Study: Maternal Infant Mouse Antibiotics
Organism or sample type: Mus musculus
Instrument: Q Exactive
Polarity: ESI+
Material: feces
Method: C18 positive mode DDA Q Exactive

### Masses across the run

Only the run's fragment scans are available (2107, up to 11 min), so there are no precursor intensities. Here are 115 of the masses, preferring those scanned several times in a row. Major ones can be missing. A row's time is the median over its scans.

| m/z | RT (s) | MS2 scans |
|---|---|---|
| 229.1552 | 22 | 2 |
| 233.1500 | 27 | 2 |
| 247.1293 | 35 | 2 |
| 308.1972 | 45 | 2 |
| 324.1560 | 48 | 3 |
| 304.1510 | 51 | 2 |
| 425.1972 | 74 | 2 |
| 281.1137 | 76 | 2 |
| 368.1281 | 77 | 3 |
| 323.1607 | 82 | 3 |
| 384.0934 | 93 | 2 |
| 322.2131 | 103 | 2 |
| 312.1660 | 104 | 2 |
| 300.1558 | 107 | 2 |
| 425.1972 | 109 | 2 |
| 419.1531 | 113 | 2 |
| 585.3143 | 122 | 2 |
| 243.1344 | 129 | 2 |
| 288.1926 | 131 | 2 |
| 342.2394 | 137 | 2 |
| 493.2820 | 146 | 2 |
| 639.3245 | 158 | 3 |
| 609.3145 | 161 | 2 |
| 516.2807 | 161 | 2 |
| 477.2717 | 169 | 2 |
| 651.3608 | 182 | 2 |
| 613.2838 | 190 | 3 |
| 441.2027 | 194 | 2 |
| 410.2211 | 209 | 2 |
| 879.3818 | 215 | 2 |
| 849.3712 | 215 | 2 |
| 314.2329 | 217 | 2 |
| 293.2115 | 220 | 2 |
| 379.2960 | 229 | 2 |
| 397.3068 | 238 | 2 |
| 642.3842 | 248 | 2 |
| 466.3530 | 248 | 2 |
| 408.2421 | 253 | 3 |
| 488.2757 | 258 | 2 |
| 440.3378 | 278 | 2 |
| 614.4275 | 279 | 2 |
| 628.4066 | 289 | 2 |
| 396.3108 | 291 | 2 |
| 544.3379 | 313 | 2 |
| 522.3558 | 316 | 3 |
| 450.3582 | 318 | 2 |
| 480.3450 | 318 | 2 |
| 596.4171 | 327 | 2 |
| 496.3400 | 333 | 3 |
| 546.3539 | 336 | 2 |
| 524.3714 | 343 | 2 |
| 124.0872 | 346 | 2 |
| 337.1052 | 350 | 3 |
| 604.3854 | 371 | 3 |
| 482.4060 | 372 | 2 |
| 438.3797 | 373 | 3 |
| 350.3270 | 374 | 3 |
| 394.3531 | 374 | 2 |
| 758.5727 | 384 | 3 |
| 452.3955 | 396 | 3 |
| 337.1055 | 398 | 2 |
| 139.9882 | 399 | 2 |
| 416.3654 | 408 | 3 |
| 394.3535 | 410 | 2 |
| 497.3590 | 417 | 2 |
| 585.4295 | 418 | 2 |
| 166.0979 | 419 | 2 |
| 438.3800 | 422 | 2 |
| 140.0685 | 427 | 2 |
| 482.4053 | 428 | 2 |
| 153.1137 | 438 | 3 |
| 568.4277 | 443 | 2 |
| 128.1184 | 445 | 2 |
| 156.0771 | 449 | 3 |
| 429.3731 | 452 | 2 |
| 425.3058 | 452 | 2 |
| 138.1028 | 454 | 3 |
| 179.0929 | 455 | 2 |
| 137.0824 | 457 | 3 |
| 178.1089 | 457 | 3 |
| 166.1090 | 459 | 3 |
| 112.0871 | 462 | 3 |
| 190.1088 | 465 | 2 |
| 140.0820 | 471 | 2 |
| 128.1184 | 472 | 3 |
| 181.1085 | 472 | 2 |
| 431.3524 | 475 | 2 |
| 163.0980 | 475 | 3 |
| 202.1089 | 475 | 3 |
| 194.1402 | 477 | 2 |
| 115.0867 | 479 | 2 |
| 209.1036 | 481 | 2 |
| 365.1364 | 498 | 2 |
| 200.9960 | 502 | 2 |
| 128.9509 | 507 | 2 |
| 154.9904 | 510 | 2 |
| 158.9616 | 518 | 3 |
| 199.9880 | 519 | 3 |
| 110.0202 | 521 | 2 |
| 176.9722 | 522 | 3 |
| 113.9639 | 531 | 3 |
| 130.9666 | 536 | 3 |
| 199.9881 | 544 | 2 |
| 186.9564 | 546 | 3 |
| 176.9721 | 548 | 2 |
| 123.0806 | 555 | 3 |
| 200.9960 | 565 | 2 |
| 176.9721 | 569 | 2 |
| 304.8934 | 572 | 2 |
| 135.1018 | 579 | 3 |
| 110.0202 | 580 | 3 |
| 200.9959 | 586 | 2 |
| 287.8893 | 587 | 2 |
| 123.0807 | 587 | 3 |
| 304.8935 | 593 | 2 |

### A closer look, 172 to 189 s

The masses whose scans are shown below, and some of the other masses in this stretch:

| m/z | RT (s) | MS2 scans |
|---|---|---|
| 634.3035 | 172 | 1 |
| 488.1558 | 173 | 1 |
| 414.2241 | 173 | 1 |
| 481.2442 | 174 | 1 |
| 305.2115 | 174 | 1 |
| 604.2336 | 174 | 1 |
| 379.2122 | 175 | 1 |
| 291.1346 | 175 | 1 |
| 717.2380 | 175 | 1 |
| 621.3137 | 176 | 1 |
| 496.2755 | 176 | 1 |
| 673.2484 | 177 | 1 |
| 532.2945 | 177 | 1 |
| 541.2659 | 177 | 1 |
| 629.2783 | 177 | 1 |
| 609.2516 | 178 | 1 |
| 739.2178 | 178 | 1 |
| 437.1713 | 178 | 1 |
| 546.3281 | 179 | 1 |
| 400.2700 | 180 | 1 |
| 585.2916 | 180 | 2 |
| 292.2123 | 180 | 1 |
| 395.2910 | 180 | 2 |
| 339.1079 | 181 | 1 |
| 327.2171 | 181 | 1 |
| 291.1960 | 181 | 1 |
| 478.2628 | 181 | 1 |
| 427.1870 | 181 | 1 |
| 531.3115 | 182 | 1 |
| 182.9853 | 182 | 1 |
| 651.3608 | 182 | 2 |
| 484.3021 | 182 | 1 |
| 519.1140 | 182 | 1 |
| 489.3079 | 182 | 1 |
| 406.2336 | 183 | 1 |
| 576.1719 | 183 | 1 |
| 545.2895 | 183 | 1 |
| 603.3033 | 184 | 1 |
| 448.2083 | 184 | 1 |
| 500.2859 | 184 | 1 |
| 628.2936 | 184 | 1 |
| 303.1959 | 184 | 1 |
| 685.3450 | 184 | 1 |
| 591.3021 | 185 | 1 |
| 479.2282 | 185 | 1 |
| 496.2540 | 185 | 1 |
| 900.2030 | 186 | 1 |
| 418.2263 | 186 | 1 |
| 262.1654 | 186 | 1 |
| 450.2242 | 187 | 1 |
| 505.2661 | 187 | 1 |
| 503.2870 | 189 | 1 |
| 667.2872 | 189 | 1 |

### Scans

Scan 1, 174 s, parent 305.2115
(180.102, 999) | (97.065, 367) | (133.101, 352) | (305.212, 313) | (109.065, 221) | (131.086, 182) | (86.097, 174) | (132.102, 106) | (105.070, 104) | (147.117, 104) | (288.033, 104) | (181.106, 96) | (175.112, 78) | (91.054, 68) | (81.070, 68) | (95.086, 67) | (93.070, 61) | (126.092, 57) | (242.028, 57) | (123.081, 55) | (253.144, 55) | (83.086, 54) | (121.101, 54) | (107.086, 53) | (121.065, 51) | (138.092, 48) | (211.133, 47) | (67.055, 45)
By mass alone: 133.101 C10H13+, 131.086 C10H11+, 109.065 C7H9O+, 97.065 C6H9O+, 86.097 C5H12N+.

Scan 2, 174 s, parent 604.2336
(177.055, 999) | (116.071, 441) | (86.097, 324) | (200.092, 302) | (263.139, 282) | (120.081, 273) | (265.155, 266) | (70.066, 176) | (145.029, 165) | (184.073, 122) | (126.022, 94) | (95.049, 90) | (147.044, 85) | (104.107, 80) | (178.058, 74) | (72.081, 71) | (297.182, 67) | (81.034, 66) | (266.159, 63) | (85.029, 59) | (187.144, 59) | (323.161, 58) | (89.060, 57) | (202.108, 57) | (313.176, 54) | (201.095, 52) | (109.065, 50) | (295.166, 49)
Assigned product ions: 177.055 C10H9O3+, 116.071 C5H10NO2+, 86.097 C5H12N+. C29H38N3O9S+; most likely C29H37N3O9S as [M+H]+. No structure assigned. (p = 0.83).
Ranked candidates for C29H37N3O9S [M+H]+: COc1cc(C=CC(=O)NCCCCNC(=O)CC(SCC(NC(C)=O)C(=O)O)c2ccc(O)c(OC)c2)ccc1O (in silico) 20%; none of these 80%

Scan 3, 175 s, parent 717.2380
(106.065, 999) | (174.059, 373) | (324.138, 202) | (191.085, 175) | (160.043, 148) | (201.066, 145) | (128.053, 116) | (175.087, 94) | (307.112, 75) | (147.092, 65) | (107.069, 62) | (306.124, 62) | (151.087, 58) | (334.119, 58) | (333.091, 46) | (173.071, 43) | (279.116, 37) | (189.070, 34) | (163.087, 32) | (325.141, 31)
Assigned ions: 174.059 C7H12NO2S+, 106.065 C7H8N+. Tentatively CC1(C)SC(CN(C(=O)O)C(=O)C(NC(=O)C(NC(=O)C(N)c2ccccc2)C2NC(C(=O)O)C(C)(C)S2)c2ccccc2)NC1C(=O)O or a related isomer (C32H40N6O9S2, [M+H]+). (p = 0.51). Class: Carboxylic acids and derivatives.
Ranked candidates for C32H40N6O9S2 [M+H]+: CC1(C)SC(CN(C(=O)O)C(=O)C(NC(=O)C(NC(=O)C(N)c2ccccc2)C2NC(C(=O)O)C(C)(C)S2)c2ccccc2)NC1C(=O)O 40%; CC1(C)SC(C(NC(=O)C(NC(=O)C(NC(=O)C(N)c2ccccc2)C2NC(C(=O)O)C(C)(C)S2)c2ccccc2)C(=O)O)NC1C(=O)O 16%; none of these 44%

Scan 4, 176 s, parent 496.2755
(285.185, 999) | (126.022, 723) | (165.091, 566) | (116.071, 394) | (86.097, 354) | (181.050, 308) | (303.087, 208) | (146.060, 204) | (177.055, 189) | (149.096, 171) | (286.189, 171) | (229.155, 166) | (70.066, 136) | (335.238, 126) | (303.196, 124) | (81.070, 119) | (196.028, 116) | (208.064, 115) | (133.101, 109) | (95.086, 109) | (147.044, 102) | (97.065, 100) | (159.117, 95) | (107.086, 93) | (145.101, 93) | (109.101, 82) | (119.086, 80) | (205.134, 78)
Ion formula probably C26H42NO6S+. This scan alone may not settle the call. (p = 0.76).
Ranked candidates: CC(CCC(=O)NCCS(=O)(=O)O)C1CCC2C3CCC4CC(=O)CCC4(C)C3=CC(O)C12C as [M+H]+ (in silico) 7%; CC(CCC(=O)NCCS(=O)(=O)O)C1CCC2C3C(O)CC4CC(=O)CCC4(C)C3CC(O)C12C as [M+H-H2O]+ 6%; none of these 87%

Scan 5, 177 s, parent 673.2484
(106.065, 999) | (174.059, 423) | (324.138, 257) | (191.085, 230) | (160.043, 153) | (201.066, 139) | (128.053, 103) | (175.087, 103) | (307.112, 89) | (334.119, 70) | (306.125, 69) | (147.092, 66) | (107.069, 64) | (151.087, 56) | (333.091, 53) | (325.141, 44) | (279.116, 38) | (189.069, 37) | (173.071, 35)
Peaks explained: 174.059 C7H12NO2S+, 160.043 C6H10NO2S+, 106.065 C7H8N+. Tentatively CC1(C)SC(CNC(=O)C(NC(=O)C(NC(=O)C(N)c2ccccc2)C2NC(C(=O)O)C(C)(C)S2)c2ccccc2)NC1C(=O)O or a related isomer (C31H40N6O7S2, [M+H]+). (p = 0.52). Class: Carboxylic acids and derivatives.
Ranked candidates for C31H40N6O7S2 [M+H]+: CC1(C)SC(CNC(=O)C(NC(=O)C(NC(=O)C(N)c2ccccc2)C2NC(C(=O)O)C(C)(C)S2)c2ccccc2)NC1C(=O)O 41%; none of these 59%

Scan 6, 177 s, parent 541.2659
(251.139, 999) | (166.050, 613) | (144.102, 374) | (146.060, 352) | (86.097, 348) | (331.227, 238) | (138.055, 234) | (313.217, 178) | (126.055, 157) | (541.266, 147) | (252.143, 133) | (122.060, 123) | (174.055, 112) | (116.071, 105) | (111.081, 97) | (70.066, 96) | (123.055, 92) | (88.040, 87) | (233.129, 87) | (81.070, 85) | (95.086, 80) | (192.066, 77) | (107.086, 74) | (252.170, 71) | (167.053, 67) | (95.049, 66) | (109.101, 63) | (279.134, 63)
By mass alone: 144.102 C7H14NO2+, 138.055 C7H8NO2+, 126.055 C6H8NO2+, 122.060 C7H8NO+, 86.097 C5H12N+.

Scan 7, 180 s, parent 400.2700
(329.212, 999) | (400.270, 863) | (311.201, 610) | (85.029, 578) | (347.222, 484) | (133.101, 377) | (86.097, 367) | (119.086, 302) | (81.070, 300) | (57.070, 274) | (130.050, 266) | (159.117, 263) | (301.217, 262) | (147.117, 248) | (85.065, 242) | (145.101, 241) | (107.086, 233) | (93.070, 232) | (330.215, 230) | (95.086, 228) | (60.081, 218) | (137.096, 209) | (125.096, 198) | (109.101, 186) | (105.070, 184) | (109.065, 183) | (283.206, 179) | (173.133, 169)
CAR 14:2;O2, C21H37NO6, [M+H]+; acylcarnitine by its class-specific fragments.

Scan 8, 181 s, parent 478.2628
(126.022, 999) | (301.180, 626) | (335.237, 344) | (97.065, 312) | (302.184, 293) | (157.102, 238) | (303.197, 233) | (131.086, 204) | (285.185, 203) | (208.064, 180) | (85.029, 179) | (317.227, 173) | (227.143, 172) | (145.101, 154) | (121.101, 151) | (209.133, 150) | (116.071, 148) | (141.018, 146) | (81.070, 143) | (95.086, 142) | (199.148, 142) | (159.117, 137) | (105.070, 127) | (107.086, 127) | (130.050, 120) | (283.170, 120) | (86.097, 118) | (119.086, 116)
Fragment formulas: 335.237 C24H31O+, 303.197 C19H27O3+, 301.180 C19H25O3+, 157.102 C12H13+, 126.022 C2H8NO3S+, 97.065 C6H9O+. Ion formula probably C26H40NO5S+. (p = 0.77)

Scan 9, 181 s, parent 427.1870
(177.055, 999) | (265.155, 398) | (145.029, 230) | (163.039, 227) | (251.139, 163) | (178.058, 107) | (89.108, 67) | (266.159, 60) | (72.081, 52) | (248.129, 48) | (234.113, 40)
Peaks explained: 265.155 C14H21N2O3+, 177.055 C10H9O3+. C23H27N2O6+; most likely C23H26N2O6 as [M+H]+. No structure assigned. (p = 1.00). Class: Phenols.
Ranked candidates for C23H26N2O6 [M+H]+: COc1cc(C=CC(=O)NCCCCNC(=O)C=Cc2ccc(O)c(O)c2)ccc1O (in silico) 20%; none of these 80%

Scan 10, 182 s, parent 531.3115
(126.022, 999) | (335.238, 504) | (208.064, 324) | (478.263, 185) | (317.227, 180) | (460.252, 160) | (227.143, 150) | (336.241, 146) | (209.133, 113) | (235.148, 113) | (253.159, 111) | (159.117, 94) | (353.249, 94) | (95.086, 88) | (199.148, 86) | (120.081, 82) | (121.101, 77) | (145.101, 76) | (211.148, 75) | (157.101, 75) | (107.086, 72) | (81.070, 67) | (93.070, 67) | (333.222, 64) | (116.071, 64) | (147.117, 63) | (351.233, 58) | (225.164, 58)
Peaks explained: 478.263 C26H40NO5S+, 460.252 C26H38NO4S+, 227.143 C16H19O+, 208.064 C7H14NO4S+, 159.117 C12H15+, 126.022 C2H8NO3S+. Ion formula probably C26H47N2O7S+. (p = 0.67). Class: Steroids and steroid derivatives.
Ranked candidates for C26H43NO7S [M+NH4]+: CC(CCC(=O)NCCS(=O)(=O)O)C1CCC2C3C(=O)C(O)C4CC(O)CCC4(C)C3CCC12C (in silico) 14%; none of these 86%

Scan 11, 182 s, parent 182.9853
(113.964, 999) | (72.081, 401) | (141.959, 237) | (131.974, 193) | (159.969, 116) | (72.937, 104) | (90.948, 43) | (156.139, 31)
Reads as iron adduct ion (FeC5H7N2O2+). (p = 0.82)

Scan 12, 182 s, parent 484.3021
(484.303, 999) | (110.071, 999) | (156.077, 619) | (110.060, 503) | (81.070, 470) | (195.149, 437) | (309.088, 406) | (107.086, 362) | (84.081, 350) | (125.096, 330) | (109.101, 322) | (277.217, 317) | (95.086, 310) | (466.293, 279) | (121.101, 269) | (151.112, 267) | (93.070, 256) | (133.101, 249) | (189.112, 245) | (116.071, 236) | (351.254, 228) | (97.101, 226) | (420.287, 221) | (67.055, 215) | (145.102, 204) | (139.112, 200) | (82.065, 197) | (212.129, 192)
Fragments: 156.077 C6H10N3O2+, 110.071 C5H8N3+, 110.060 C6H8NO+. Ion formula probably C24H42N3O7+. (p = 0.55)

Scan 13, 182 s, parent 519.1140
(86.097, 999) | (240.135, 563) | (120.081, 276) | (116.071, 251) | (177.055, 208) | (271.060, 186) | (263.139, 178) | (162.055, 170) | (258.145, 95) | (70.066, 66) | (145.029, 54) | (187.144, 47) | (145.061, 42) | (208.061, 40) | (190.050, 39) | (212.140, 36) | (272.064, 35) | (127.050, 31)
By mass alone: 120.081 C8H10N+, 116.071 C5H10NO2+, 86.097 C5H12N+, 70.066 C4H8N+.

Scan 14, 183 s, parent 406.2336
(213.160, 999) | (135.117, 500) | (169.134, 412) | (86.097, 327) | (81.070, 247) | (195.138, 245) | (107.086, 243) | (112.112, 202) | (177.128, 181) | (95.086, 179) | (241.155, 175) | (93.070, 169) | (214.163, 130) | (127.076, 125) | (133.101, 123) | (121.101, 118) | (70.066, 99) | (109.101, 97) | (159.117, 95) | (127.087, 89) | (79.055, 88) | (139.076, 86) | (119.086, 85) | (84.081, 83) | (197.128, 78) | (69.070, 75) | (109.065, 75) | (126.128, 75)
Fragments: 213.160 C11H21N2O2+, 169.134 C9H17N2O+, 135.117 C10H15+. C21H32N3O5+; most likely C21H31N3O5 as [M+H]+. No structure assigned. (p = 0.74)

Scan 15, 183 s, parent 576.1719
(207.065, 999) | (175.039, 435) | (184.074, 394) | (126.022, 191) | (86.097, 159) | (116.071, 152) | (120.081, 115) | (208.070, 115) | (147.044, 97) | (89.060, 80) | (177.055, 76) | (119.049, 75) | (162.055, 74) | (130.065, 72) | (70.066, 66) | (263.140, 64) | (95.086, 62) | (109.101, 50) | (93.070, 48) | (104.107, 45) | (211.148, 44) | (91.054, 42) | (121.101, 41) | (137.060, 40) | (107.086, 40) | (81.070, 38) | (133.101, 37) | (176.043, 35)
By mass alone: 130.065 C9H8N+, 120.081 C8H10N+, 116.071 C5H10NO2+, 89.060 C4H9O2+, 86.097 C5H12N+.

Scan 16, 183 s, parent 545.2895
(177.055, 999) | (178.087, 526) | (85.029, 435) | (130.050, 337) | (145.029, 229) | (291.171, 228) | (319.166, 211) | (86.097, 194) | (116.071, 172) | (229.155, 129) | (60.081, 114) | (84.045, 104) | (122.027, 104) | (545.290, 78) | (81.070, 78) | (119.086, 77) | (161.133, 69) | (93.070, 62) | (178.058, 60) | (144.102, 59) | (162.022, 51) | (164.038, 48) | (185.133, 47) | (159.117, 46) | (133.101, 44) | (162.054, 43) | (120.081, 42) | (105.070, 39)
Candidate ion formulas, none certain: C26H45N2O8S+, score 0.29. By mass alone: 130.050 C5H8NO3+, 116.071 C5H10NO2+, 86.097 C5H12N+, 85.029 C4H5O2+, 60.081 C3H10N+.

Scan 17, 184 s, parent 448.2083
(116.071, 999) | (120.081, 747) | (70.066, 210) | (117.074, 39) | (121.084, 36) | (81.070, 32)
Fragments: 120.081 C8H10N+, 116.071 C5H10NO2+, 70.066 C4H8N+. C22H30N3O7+; most likely C22H29N3O7 as [M+H]+. No structure assigned. (p = 0.89) Class: Carboxylic acids and derivatives.

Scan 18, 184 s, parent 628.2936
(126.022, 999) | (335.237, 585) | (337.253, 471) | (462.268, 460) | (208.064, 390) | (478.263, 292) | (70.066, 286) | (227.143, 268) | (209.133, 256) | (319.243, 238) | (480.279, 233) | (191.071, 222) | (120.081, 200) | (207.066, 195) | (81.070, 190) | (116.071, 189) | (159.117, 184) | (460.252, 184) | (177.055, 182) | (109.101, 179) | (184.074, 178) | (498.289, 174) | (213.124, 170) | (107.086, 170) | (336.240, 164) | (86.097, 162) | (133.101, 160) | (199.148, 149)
By mass alone: 159.117 C12H15+, 120.081 C8H10N+, 116.071 C5H10NO2+, 81.070 C6H9+, 70.066 C4H8N+.

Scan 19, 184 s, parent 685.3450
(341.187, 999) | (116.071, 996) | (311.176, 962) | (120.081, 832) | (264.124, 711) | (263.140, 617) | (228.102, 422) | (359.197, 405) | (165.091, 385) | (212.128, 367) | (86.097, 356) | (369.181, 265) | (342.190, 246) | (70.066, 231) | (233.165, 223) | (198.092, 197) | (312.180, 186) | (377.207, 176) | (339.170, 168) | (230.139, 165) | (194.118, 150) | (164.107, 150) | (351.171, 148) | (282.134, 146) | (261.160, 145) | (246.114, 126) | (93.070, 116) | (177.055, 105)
Peaks explained: 341.187 C20H25N2O3+, 311.176 C19H23N2O2+, 264.124 C14H18NO4+, 263.140 C14H19N2O3+, 120.081 C8H10N+, 116.071 C5H10NO2+. Ion formula probably C35H49N4O10+. (p = 0.52)

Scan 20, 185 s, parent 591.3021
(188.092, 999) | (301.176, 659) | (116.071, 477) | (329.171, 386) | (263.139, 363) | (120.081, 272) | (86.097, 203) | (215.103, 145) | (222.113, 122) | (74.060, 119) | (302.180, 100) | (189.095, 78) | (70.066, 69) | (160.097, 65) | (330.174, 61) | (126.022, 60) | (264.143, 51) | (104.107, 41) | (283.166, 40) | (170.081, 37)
Assigned product ions: 301.176 C14H25N2O5+, 188.092 C8H14NO4+, 116.071 C5H10NO2+. C29H43N4O9+; most likely C29H42N4O9 as [M+H]+. No structure assigned. (p = 0.92) Class: Carboxylic acids and derivatives.

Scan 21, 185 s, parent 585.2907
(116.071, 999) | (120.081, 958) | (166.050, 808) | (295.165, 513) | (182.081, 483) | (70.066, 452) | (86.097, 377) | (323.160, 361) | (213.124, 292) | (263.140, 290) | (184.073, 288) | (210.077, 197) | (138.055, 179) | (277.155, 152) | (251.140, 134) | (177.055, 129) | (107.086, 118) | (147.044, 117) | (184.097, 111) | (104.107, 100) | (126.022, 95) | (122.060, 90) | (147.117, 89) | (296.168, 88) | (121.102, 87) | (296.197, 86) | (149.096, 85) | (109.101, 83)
Ion formula probably C30H41N4O8+. Another ion of the same compound would help confirm this. (p = 0.60)

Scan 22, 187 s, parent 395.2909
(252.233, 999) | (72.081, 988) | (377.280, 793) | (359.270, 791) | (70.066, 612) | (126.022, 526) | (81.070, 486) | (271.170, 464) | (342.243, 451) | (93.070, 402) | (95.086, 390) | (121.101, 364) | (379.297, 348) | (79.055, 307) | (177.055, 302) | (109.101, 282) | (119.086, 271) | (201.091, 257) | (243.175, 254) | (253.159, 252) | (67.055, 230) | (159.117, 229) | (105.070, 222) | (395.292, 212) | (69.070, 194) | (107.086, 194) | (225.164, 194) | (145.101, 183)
Assigned ions: 252.233 C16H30NO+, 72.081 C4H10N+. C22H39N2O4+; most likely C22H38N2O4 as [M+H]+. No structure assigned. (p = 0.88)

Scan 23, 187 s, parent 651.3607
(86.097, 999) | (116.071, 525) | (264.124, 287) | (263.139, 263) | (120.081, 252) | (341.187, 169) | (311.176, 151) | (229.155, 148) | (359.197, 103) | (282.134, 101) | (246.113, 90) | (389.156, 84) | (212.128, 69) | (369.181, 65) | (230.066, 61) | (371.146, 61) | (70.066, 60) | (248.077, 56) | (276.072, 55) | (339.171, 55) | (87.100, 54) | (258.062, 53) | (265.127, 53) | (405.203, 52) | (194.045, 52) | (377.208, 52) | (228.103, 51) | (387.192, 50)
C32H51N4O10+; most likely C32H50N4O10 as [M+H]+. No structure assigned. This scan alone may not settle the call. (p = 0.79)

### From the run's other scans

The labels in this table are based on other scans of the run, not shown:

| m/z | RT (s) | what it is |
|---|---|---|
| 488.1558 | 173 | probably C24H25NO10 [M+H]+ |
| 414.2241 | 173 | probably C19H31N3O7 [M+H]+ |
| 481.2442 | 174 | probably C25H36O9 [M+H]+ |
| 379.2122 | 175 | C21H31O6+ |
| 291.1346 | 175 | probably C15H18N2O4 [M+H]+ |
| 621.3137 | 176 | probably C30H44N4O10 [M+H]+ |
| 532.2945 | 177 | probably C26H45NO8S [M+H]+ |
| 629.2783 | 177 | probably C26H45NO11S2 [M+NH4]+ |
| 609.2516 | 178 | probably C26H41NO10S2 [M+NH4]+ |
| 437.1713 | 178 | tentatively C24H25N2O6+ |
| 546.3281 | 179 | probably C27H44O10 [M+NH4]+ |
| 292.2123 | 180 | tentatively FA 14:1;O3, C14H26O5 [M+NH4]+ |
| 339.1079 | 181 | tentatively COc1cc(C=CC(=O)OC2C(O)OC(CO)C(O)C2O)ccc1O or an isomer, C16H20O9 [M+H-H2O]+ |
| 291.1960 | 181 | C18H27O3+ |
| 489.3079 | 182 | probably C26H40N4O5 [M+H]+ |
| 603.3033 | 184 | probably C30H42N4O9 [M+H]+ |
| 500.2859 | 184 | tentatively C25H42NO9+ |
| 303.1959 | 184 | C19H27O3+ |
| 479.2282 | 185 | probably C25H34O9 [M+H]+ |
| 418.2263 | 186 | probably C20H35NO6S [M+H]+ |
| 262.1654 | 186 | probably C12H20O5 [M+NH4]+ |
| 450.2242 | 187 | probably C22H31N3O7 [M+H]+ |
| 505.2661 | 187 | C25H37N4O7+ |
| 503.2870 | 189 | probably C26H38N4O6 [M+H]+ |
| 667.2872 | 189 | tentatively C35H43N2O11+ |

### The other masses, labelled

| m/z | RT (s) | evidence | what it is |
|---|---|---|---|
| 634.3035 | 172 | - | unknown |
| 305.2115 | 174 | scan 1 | unknown |
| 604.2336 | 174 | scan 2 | probably C29H37N3O9S [M+H]+ |
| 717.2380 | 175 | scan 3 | tentatively CC1(C)SC(CN(C(=O)O)C(=O)C(NC(=O)C(NC(=O)C(N)c2ccccc2)C2NC(C(=O)O)C(C)(C)S2)c2ccccc2)NC1C(=O)O or an isomer, C32H40N6O9S2 [M+H]+ |
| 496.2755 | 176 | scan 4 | tentatively C26H42NO6S+ |
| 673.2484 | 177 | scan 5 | tentatively CC1(C)SC(CNC(=O)C(NC(=O)C(NC(=O)C(N)c2ccccc2)C2NC(C(=O)O)C(C)(C)S2)c2ccccc2)NC1C(=O)O or an isomer, C31H40N6O7S2 [M+H]+ |
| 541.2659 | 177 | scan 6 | unknown |
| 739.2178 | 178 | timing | probably [M+Na]+ of the molecule that gives 717.2380 (C32H40N6O9S2) |
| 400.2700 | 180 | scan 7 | CAR 14:2;O2, C21H37NO6 [M+H]+ |
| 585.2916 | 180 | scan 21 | tentatively C30H41N4O8+ |
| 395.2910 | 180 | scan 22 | probably C22H38N2O4 [M+H]+ |
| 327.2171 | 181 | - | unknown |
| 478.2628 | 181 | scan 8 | tentatively C26H40NO5S+ |
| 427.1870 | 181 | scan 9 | probably C23H26N2O6 [M+H]+ |
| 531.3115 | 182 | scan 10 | tentatively C26H47N2O7S+ |
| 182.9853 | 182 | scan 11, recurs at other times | probably an iron adduct ion (perhaps background, or a peak's tail) |
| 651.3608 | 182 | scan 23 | probably C32H50N4O10 [M+H]+ |
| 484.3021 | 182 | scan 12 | tentatively C24H42N3O7+ |
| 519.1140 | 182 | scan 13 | unknown |
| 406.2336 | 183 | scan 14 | probably C21H31N3O5 [M+H]+ |
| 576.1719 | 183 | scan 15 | unknown |
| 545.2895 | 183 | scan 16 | unknown |
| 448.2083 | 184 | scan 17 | probably C22H29N3O7 [M+H]+ |
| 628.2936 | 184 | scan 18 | unknown |
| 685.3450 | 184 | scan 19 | tentatively C35H49N4O10+ |
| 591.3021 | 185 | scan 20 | probably C29H42N4O9 [M+H]+ |
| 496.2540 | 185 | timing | probably [M+NH4]+ of the molecule that gives 479.2282 (C25H34O9) |
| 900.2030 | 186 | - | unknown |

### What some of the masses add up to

- At 175 s, 2 masses probably come from one molecule, tentatively CC1(C)SC(CN(C(=O)O)C(=O)C(NC(=O)C(NC(=O)C(N)c2ccccc2)C2NC(C(=O)O)C(C)(C)S2)c2ccccc2)NC1C(=O)O or an isomer (C32H40N6O9S2): 717.2380 [M+H]+ and 739.2178 [M+Na]+.
- At 185 s, 2 masses probably come from one molecule, C25H34O9: 479.2282 [M+H]+ and 496.2540 [M+NH4]+.